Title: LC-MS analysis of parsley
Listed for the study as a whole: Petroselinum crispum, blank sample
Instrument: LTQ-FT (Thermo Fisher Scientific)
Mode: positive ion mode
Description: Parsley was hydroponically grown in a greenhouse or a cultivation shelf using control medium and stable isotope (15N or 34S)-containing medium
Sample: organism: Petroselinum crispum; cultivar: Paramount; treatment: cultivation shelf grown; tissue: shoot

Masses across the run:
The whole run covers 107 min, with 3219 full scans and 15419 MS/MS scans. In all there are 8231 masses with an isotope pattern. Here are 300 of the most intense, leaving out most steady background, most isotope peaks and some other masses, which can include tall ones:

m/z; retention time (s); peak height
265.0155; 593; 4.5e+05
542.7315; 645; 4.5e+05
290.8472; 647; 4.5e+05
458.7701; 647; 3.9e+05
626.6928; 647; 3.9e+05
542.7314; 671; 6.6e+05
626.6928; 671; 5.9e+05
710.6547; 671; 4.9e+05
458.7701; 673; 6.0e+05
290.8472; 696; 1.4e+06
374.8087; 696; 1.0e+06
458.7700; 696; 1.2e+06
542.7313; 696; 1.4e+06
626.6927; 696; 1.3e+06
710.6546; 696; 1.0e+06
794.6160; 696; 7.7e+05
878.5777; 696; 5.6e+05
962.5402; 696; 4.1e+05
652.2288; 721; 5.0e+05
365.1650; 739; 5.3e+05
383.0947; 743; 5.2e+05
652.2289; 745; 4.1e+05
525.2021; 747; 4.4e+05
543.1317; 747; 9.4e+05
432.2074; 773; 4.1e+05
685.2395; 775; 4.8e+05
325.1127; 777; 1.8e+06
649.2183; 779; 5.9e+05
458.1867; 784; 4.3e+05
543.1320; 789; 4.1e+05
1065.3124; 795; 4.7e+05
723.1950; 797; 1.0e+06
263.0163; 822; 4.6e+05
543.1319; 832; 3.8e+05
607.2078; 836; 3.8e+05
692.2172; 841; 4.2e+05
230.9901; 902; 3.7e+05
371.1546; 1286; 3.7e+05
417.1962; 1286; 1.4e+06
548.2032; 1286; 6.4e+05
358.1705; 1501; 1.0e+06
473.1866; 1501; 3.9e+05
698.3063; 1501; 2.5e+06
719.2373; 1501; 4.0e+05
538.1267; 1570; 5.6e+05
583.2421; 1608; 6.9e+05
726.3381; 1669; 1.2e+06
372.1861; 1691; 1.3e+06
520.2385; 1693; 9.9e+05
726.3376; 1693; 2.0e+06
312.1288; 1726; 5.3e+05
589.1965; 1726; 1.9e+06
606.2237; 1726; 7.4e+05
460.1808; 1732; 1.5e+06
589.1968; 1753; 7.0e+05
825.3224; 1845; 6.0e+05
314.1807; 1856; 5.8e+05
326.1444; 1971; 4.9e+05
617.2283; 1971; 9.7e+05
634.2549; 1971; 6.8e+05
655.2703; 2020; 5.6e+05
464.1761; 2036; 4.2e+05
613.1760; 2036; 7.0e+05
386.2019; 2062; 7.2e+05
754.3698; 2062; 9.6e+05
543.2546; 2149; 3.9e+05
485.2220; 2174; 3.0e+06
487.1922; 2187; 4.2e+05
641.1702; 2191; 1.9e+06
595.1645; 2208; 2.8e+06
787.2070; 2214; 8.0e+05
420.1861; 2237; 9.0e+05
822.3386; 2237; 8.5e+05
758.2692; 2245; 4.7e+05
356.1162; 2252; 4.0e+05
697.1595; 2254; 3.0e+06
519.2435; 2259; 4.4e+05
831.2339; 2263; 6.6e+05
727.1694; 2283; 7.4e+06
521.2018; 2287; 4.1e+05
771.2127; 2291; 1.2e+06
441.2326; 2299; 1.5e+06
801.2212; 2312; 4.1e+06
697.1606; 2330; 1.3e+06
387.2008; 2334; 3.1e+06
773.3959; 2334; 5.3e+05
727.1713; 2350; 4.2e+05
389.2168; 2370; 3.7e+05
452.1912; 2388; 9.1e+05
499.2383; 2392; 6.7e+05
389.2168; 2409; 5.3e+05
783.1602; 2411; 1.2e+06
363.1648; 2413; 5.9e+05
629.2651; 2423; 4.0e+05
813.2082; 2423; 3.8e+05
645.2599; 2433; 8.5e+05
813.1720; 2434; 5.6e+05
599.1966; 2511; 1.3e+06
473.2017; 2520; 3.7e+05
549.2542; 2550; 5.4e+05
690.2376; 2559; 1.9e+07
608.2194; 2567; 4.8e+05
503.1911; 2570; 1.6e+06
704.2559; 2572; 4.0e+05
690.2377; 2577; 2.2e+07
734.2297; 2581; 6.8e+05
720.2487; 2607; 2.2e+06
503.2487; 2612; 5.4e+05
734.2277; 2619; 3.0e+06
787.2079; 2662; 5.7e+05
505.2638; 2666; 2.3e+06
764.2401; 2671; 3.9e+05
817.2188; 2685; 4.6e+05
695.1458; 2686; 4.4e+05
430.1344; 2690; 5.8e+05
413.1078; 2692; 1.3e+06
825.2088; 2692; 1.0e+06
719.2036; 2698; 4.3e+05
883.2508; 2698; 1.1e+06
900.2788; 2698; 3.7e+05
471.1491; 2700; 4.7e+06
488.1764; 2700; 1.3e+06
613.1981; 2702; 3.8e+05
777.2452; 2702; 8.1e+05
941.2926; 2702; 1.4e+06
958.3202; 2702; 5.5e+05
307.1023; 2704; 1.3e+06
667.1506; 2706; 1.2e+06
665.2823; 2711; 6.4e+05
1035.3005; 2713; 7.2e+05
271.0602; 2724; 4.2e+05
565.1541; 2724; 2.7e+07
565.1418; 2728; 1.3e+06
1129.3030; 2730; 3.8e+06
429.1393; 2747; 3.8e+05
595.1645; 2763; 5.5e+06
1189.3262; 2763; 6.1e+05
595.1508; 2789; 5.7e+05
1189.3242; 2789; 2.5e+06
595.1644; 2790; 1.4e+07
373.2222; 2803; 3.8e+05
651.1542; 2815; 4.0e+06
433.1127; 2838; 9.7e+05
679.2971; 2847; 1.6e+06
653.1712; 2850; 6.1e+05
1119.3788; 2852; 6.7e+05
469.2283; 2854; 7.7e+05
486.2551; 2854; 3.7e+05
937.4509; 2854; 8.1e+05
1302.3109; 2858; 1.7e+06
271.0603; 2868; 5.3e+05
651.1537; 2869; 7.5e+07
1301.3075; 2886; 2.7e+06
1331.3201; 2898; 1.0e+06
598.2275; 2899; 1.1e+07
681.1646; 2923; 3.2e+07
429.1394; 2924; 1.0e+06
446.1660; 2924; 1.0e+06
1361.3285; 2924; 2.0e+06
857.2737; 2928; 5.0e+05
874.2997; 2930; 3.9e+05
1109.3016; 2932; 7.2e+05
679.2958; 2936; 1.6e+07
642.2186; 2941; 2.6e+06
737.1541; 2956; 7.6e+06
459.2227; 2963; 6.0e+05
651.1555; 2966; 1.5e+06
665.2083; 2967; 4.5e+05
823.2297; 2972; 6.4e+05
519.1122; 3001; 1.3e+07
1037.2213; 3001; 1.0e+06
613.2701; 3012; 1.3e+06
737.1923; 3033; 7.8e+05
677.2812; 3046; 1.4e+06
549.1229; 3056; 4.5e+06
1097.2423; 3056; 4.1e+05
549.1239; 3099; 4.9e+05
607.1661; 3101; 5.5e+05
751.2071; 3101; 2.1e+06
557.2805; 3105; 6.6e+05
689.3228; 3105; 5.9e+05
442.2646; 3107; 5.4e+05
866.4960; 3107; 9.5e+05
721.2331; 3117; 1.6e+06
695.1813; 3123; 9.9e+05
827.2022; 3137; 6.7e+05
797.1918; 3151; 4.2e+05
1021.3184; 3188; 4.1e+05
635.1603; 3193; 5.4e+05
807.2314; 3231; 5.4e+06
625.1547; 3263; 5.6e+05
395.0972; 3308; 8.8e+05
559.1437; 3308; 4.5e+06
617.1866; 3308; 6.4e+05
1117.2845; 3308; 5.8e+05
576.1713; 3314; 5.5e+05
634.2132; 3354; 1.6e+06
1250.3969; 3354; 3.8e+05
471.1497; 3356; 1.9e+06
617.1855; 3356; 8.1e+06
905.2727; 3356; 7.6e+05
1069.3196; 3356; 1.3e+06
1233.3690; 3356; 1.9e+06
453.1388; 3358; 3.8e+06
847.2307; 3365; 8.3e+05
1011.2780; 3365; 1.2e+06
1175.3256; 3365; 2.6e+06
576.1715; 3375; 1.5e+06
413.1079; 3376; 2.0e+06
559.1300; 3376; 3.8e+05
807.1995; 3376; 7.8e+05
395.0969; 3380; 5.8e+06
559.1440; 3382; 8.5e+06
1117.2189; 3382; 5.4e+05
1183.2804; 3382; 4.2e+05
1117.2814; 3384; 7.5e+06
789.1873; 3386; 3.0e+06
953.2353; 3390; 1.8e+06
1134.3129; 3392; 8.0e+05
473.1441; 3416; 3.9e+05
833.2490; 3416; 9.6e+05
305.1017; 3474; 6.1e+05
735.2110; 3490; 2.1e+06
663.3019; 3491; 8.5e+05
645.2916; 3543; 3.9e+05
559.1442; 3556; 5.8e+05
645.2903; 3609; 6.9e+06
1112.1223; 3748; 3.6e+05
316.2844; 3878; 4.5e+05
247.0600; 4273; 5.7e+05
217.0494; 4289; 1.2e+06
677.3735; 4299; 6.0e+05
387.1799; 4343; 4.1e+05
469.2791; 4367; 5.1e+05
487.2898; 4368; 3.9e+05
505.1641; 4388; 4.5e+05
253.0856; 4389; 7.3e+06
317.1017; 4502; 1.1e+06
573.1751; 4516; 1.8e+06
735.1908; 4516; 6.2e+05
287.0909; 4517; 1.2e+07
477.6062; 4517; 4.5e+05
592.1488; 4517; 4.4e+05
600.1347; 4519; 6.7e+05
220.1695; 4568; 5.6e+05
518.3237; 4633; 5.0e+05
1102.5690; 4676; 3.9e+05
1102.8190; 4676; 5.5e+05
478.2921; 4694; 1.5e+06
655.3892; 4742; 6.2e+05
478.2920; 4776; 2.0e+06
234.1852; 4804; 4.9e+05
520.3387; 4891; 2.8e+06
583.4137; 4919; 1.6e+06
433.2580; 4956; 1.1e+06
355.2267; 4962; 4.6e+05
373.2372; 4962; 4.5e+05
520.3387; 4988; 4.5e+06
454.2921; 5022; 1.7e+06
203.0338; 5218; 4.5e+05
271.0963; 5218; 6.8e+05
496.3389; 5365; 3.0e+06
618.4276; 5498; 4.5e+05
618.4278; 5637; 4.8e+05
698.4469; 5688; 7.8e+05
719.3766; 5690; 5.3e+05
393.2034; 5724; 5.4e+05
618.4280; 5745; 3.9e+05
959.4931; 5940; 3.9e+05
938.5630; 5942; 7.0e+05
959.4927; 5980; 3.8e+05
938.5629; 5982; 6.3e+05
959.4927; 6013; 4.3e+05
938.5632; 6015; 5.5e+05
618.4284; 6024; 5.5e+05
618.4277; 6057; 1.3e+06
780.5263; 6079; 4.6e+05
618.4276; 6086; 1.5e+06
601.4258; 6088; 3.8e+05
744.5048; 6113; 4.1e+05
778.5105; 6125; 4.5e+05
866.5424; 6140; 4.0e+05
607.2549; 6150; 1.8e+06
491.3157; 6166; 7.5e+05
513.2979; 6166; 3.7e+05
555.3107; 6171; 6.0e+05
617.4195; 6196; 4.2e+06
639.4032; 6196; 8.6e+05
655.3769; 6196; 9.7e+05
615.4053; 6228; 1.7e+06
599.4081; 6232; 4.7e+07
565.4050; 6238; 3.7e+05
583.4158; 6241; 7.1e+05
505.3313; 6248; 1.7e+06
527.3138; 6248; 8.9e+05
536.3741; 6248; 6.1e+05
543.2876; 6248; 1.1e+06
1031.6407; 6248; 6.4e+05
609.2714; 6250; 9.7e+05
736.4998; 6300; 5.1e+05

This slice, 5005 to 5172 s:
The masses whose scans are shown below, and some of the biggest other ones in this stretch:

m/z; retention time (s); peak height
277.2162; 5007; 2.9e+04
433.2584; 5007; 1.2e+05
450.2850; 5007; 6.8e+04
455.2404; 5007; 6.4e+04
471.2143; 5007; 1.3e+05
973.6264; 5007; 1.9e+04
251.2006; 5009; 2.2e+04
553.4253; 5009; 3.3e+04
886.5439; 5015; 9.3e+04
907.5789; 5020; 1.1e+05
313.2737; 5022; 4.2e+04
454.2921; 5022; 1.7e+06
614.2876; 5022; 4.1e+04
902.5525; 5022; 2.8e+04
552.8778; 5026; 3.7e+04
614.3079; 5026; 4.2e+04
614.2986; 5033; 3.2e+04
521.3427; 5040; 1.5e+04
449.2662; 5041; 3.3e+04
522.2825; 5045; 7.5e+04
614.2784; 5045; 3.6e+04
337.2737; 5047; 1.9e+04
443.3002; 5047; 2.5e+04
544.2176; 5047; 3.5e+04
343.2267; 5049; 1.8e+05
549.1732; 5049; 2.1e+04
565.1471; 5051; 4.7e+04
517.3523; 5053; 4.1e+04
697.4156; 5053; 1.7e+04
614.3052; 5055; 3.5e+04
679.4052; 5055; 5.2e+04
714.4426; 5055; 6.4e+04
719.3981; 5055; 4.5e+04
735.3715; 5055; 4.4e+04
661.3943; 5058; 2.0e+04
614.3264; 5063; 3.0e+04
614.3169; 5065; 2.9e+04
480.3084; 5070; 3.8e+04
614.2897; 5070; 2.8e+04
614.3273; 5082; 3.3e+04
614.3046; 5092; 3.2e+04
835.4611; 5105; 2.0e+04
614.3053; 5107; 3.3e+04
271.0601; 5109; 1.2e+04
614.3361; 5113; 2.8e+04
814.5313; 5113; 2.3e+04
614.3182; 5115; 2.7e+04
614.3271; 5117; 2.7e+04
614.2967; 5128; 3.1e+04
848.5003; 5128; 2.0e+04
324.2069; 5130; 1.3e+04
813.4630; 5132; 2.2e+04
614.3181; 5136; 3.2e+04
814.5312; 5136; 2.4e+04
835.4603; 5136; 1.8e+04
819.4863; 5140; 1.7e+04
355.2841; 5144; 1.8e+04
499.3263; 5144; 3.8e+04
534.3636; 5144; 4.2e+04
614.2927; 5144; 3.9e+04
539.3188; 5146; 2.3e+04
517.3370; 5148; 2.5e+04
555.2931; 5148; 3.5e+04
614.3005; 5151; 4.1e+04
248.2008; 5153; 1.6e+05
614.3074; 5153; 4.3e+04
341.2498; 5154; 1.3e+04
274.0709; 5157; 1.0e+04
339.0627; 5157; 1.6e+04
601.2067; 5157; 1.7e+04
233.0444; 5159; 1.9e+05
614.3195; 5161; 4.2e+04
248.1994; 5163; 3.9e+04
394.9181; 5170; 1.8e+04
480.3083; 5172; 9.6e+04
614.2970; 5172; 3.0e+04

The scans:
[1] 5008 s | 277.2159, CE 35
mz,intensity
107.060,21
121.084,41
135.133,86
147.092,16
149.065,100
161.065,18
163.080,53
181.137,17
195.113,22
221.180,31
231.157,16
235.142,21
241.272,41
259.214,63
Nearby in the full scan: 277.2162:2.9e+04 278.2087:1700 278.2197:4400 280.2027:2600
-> No confident formula. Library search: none.

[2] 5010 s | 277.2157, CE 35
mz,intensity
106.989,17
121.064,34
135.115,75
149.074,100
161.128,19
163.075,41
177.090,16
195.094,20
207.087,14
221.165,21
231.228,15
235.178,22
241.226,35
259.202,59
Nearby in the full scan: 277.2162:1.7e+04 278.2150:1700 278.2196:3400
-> Ion formula probably C18H29O2+. Some main peaks are unassigned, so the spectrum may be mixed.

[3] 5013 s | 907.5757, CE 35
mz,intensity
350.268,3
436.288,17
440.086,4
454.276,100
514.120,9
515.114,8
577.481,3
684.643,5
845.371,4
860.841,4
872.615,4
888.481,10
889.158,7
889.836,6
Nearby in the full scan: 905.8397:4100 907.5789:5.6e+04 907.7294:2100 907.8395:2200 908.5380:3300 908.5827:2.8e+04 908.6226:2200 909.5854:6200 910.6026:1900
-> A weak lead: LPE 16:0, C21H44NO7P, [2M+H]+. Another ion of the same compound would help confirm this. Confidence 0.52.

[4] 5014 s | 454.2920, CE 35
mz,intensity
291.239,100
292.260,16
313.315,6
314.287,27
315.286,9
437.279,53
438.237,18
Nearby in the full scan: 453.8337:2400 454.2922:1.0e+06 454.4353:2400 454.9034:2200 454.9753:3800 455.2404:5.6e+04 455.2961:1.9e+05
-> Ion formula probably C21H45NO7P+. A better scan would help confirm this.

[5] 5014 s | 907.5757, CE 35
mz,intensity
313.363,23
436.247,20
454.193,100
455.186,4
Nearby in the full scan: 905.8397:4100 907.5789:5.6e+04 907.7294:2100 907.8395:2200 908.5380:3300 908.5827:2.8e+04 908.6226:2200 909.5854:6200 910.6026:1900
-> Ion formula probably C42H89N2O14P2+. Another ion of the same compound would help confirm this.

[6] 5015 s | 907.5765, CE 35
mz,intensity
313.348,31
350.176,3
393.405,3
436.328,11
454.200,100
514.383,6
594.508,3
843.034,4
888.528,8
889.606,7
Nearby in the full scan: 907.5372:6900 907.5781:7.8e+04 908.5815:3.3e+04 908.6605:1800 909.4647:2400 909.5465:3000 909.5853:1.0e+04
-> A weak lead: LPE 16:0, C21H44NO7P, [2M+H]+. Another ion of the same compound would help confirm this. Confidence 0.62.
Peak formulas, by exact mass:
313.348 C21H45O+
436.328 C22H46NO7+

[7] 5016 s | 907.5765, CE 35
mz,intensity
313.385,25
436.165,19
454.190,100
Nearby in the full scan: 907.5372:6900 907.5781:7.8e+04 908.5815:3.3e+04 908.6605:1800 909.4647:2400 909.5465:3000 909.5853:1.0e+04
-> A weak lead: LPE 16:0, C21H44NO7P, [2M+H]+. Another ion of the same compound would help confirm this. Confidence 0.63.

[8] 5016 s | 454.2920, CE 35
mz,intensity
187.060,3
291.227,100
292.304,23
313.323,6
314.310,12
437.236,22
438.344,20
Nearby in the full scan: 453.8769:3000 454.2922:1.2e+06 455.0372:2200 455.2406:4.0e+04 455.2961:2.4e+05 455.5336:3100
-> Ion formula probably C21H45NO7P+. A better scan would help confirm this.

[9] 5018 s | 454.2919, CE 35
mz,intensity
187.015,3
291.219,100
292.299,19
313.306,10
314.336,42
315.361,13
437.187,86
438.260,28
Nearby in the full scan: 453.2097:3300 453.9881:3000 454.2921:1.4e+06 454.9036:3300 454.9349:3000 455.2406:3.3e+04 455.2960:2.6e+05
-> Ion formula probably C21H45NO7P+. Confidence 0.61.
Peak formulas, by exact mass:
291.219 C18H29NO2+•
292.299 C20H38N+
438.260 C20H41NO7P+ (loss of CH4)

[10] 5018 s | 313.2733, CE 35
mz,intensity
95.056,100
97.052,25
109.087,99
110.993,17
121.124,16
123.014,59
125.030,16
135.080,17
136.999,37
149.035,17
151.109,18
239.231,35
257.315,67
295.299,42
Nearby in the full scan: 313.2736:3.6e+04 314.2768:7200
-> Ion formula probably C19H37O3+. A better scan would help confirm this. Some main peaks are unassigned, so the spectrum may be mixed.

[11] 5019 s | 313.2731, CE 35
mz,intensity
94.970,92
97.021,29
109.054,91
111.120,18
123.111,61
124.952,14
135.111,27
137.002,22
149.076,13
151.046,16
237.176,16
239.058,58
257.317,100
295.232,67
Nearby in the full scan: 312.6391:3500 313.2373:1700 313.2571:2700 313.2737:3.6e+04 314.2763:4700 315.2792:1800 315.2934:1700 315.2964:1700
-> Ion formula probably C19H37O3+. A better scan would help confirm this. Some main peaks are unassigned, so the spectrum may be mixed.

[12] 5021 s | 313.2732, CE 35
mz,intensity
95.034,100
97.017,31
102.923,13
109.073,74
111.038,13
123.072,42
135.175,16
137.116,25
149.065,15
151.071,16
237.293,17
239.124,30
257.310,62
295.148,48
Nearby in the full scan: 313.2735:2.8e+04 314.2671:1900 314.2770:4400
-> Ion formula probably C19H37O3+. A better scan would help confirm this. Some main peaks are unassigned, so the spectrum may be mixed.

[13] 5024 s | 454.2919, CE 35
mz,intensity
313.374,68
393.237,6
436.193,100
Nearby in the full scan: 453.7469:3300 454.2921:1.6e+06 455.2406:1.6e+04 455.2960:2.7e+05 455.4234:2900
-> Ion formula probably C21H45NO7P+. A better scan would help confirm this. Some main peaks are unassigned, so the spectrum may be mixed.

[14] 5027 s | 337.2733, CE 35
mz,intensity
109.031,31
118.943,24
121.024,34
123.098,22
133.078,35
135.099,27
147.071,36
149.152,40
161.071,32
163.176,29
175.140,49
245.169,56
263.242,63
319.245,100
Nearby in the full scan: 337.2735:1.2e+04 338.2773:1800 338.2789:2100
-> Ion formula probably C21H37O3+. A better scan would help confirm this. Some main peaks are unassigned, so the spectrum may be mixed.

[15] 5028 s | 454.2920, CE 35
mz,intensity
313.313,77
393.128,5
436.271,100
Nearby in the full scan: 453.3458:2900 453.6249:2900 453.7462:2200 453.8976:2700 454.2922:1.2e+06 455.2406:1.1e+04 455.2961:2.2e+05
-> Ion formula probably C21H45NO7P+. Some main peaks are unassigned, so the spectrum may be mixed.

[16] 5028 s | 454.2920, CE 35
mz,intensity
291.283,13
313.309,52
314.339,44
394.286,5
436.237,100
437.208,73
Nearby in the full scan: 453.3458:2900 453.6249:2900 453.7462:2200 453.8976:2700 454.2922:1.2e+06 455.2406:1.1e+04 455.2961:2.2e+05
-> Ion formula probably C21H45NO7P+. Some main peaks are unassigned, so the spectrum may be mixed.

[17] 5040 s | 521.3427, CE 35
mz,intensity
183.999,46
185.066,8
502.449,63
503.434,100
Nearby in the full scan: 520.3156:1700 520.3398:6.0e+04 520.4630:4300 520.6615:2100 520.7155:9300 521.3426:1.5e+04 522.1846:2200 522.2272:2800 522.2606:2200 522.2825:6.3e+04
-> Ion formula probably C26H51NO7P+. The selected precursor is its M+1 isotope peak.

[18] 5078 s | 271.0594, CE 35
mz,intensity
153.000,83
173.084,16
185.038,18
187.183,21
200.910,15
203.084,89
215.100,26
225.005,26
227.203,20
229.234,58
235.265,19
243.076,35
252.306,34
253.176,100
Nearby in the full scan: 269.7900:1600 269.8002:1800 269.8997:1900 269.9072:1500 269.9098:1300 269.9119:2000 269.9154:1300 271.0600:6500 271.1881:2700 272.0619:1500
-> Precursor loses H3PO4 to 173.084. No confident formula. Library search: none.

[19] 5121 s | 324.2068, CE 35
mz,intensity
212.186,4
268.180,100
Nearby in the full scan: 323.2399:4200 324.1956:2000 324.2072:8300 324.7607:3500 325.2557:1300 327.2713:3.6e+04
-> Composition C20H26N3O+; not identified further. Confidence 0.93.
Peak formulas, by exact mass:
268.180 C17H22N3+ (loss of C3H4O)

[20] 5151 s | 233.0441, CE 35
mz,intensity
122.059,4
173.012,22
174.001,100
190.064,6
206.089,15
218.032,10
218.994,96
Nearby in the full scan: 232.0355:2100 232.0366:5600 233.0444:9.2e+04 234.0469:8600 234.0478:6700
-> Likely inorganic or metal-containing ion. A better scan would help confirm this. Confidence 0.78.

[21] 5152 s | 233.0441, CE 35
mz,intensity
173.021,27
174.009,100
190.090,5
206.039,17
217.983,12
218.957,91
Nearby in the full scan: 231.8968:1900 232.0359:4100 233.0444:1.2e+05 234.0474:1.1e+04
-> Likely inorganic or metal-containing ion. A better scan would help confirm this. Confidence 0.78.

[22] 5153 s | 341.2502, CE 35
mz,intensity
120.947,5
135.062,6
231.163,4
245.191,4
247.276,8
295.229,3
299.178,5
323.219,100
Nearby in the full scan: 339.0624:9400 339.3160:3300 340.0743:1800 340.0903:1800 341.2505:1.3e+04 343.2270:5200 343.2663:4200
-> Ion formula probably C20H37O2S+. A better scan would help confirm this. Some main peaks are unassigned, so the spectrum may be mixed.

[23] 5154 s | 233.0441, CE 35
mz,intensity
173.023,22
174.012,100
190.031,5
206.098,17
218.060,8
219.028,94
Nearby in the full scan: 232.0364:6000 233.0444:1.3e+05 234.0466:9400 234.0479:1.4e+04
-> Likely inorganic or metal-containing ion. A better scan would help confirm this. Confidence 0.78.

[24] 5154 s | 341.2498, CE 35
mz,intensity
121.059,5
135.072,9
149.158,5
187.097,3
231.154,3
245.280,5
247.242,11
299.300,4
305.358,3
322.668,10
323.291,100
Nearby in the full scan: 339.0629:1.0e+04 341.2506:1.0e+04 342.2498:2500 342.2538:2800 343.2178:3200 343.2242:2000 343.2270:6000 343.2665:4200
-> Ion formula probably C20H37O2S+. A better scan would help confirm this. Some main peaks are unassigned, so the spectrum may be mixed.

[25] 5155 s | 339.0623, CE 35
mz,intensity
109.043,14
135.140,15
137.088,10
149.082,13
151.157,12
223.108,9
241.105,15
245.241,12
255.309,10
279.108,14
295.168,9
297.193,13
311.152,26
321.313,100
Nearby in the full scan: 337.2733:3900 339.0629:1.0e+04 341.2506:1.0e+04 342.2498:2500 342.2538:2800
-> Low-mass fragments fit 149.082 C7H9N4+. No confident formula. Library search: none.

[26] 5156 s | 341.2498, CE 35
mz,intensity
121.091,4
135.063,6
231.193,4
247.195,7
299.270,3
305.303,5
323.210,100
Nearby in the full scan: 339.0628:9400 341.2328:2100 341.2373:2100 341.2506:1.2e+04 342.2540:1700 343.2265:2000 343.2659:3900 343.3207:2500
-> Ion formula probably C20H37O2S+. A better scan would help confirm this. Some main peaks are unassigned, so the spectrum may be mixed.

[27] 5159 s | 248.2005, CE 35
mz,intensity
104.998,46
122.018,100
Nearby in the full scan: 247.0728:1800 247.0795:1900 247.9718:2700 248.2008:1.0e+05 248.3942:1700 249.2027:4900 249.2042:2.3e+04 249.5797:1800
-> Ion formula probably C16H26NO+. A better scan would help confirm this. Some main peaks are unassigned, so the spectrum may be mixed.

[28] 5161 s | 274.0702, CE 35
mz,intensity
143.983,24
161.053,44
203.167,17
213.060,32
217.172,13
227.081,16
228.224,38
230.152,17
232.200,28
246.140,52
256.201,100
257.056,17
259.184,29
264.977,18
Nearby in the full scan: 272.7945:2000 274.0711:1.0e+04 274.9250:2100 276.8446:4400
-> No confident formula. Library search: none.

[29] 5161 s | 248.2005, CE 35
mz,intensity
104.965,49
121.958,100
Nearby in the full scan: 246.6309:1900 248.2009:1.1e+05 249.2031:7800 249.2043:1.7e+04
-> Ion formula probably C16H26NO+. A better scan would help confirm this. Some main peaks are unassigned, so the spectrum may be mixed.

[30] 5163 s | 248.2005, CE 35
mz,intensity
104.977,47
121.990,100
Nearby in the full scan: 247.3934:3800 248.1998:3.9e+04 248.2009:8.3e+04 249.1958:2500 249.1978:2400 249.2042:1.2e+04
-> Ion formula probably C16H26NO+. A better scan would help confirm this. Some main peaks are unassigned, so the spectrum may be mixed.

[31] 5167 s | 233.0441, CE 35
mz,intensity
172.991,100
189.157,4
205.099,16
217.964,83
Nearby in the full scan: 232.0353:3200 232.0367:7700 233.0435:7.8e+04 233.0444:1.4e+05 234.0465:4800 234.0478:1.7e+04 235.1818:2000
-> Likely inorganic or metal-containing ion. A better scan would help confirm this. Confidence 0.78.

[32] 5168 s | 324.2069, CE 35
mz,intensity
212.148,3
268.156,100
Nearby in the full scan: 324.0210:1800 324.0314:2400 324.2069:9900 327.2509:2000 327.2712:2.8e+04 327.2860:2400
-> Ion formula probably C20H26N3O+. A better scan would help confirm this. Confidence 0.88.
Peak formulas, by exact mass:
268.156 C17H20N2O+•

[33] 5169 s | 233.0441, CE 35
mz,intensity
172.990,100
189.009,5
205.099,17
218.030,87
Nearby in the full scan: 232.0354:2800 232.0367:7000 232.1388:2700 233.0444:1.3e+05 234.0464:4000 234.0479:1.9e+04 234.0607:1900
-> Likely inorganic or metal-containing ion. A better scan would help confirm this. Confidence 0.78.

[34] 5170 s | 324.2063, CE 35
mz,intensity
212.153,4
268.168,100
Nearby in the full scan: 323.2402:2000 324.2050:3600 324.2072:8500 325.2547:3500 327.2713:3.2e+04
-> Ion formula probably C20H26N3O+. A better scan would help confirm this.

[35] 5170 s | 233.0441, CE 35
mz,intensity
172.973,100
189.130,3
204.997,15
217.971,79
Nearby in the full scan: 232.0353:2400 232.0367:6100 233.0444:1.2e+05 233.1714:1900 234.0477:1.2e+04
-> Likely inorganic or metal-containing ion. A better scan would help confirm this. Confidence 0.78.

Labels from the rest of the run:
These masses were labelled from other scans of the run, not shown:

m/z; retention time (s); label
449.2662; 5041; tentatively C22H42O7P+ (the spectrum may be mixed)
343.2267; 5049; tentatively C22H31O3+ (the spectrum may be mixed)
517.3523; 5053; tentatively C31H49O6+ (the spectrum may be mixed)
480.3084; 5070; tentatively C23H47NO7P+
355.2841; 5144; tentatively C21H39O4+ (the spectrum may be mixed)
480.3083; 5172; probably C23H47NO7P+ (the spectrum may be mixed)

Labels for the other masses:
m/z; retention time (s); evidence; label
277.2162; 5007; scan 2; tentatively C18H29O2+ (the spectrum may be mixed)
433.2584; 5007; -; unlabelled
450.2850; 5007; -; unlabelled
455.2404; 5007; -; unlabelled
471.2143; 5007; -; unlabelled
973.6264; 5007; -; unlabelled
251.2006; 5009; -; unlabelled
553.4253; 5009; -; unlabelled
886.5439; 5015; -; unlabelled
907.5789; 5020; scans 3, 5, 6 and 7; tentatively LPE 16:0, C21H44NO7P [2M+H]+
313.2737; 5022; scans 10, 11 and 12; tentatively C19H37O3+ (the spectrum may be mixed)
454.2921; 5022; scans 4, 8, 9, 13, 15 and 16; tentatively C21H45NO7P+
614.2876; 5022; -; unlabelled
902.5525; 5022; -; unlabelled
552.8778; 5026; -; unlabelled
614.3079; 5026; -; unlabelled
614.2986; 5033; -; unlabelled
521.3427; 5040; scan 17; perhaps an isotope peak of C26H51NO7P+
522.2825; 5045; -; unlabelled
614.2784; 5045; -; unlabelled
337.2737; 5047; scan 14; tentatively C21H37O3+ (the spectrum may be mixed)
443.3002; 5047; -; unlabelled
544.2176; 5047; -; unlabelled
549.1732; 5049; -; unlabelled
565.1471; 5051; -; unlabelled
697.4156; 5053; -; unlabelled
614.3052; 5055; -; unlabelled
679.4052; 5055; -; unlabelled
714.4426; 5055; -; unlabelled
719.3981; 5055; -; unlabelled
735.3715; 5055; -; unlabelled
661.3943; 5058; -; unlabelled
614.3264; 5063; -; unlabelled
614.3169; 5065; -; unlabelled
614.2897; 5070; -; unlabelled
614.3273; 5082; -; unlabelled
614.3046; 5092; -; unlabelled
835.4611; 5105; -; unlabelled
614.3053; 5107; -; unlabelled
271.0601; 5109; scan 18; unlabelled
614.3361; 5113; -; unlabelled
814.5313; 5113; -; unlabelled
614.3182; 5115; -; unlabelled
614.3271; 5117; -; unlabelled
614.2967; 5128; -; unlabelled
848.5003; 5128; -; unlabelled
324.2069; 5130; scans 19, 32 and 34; C20H26N3O+
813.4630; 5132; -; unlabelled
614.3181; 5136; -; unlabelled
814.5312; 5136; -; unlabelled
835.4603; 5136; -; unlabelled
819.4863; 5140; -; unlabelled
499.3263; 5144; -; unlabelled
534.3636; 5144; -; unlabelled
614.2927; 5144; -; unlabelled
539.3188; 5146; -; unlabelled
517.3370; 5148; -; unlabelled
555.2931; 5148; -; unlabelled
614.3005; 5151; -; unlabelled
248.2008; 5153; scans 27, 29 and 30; tentatively C16H26NO+ (the spectrum may be mixed)
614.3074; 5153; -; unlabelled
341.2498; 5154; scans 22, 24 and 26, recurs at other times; tentatively C20H37O2S+ (the spectrum may be mixed) (perhaps background, or a peak's tail)
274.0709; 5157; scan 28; unlabelled
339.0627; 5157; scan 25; unlabelled
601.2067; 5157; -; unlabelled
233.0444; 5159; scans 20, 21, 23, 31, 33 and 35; probably an inorganic or metal-containing ion
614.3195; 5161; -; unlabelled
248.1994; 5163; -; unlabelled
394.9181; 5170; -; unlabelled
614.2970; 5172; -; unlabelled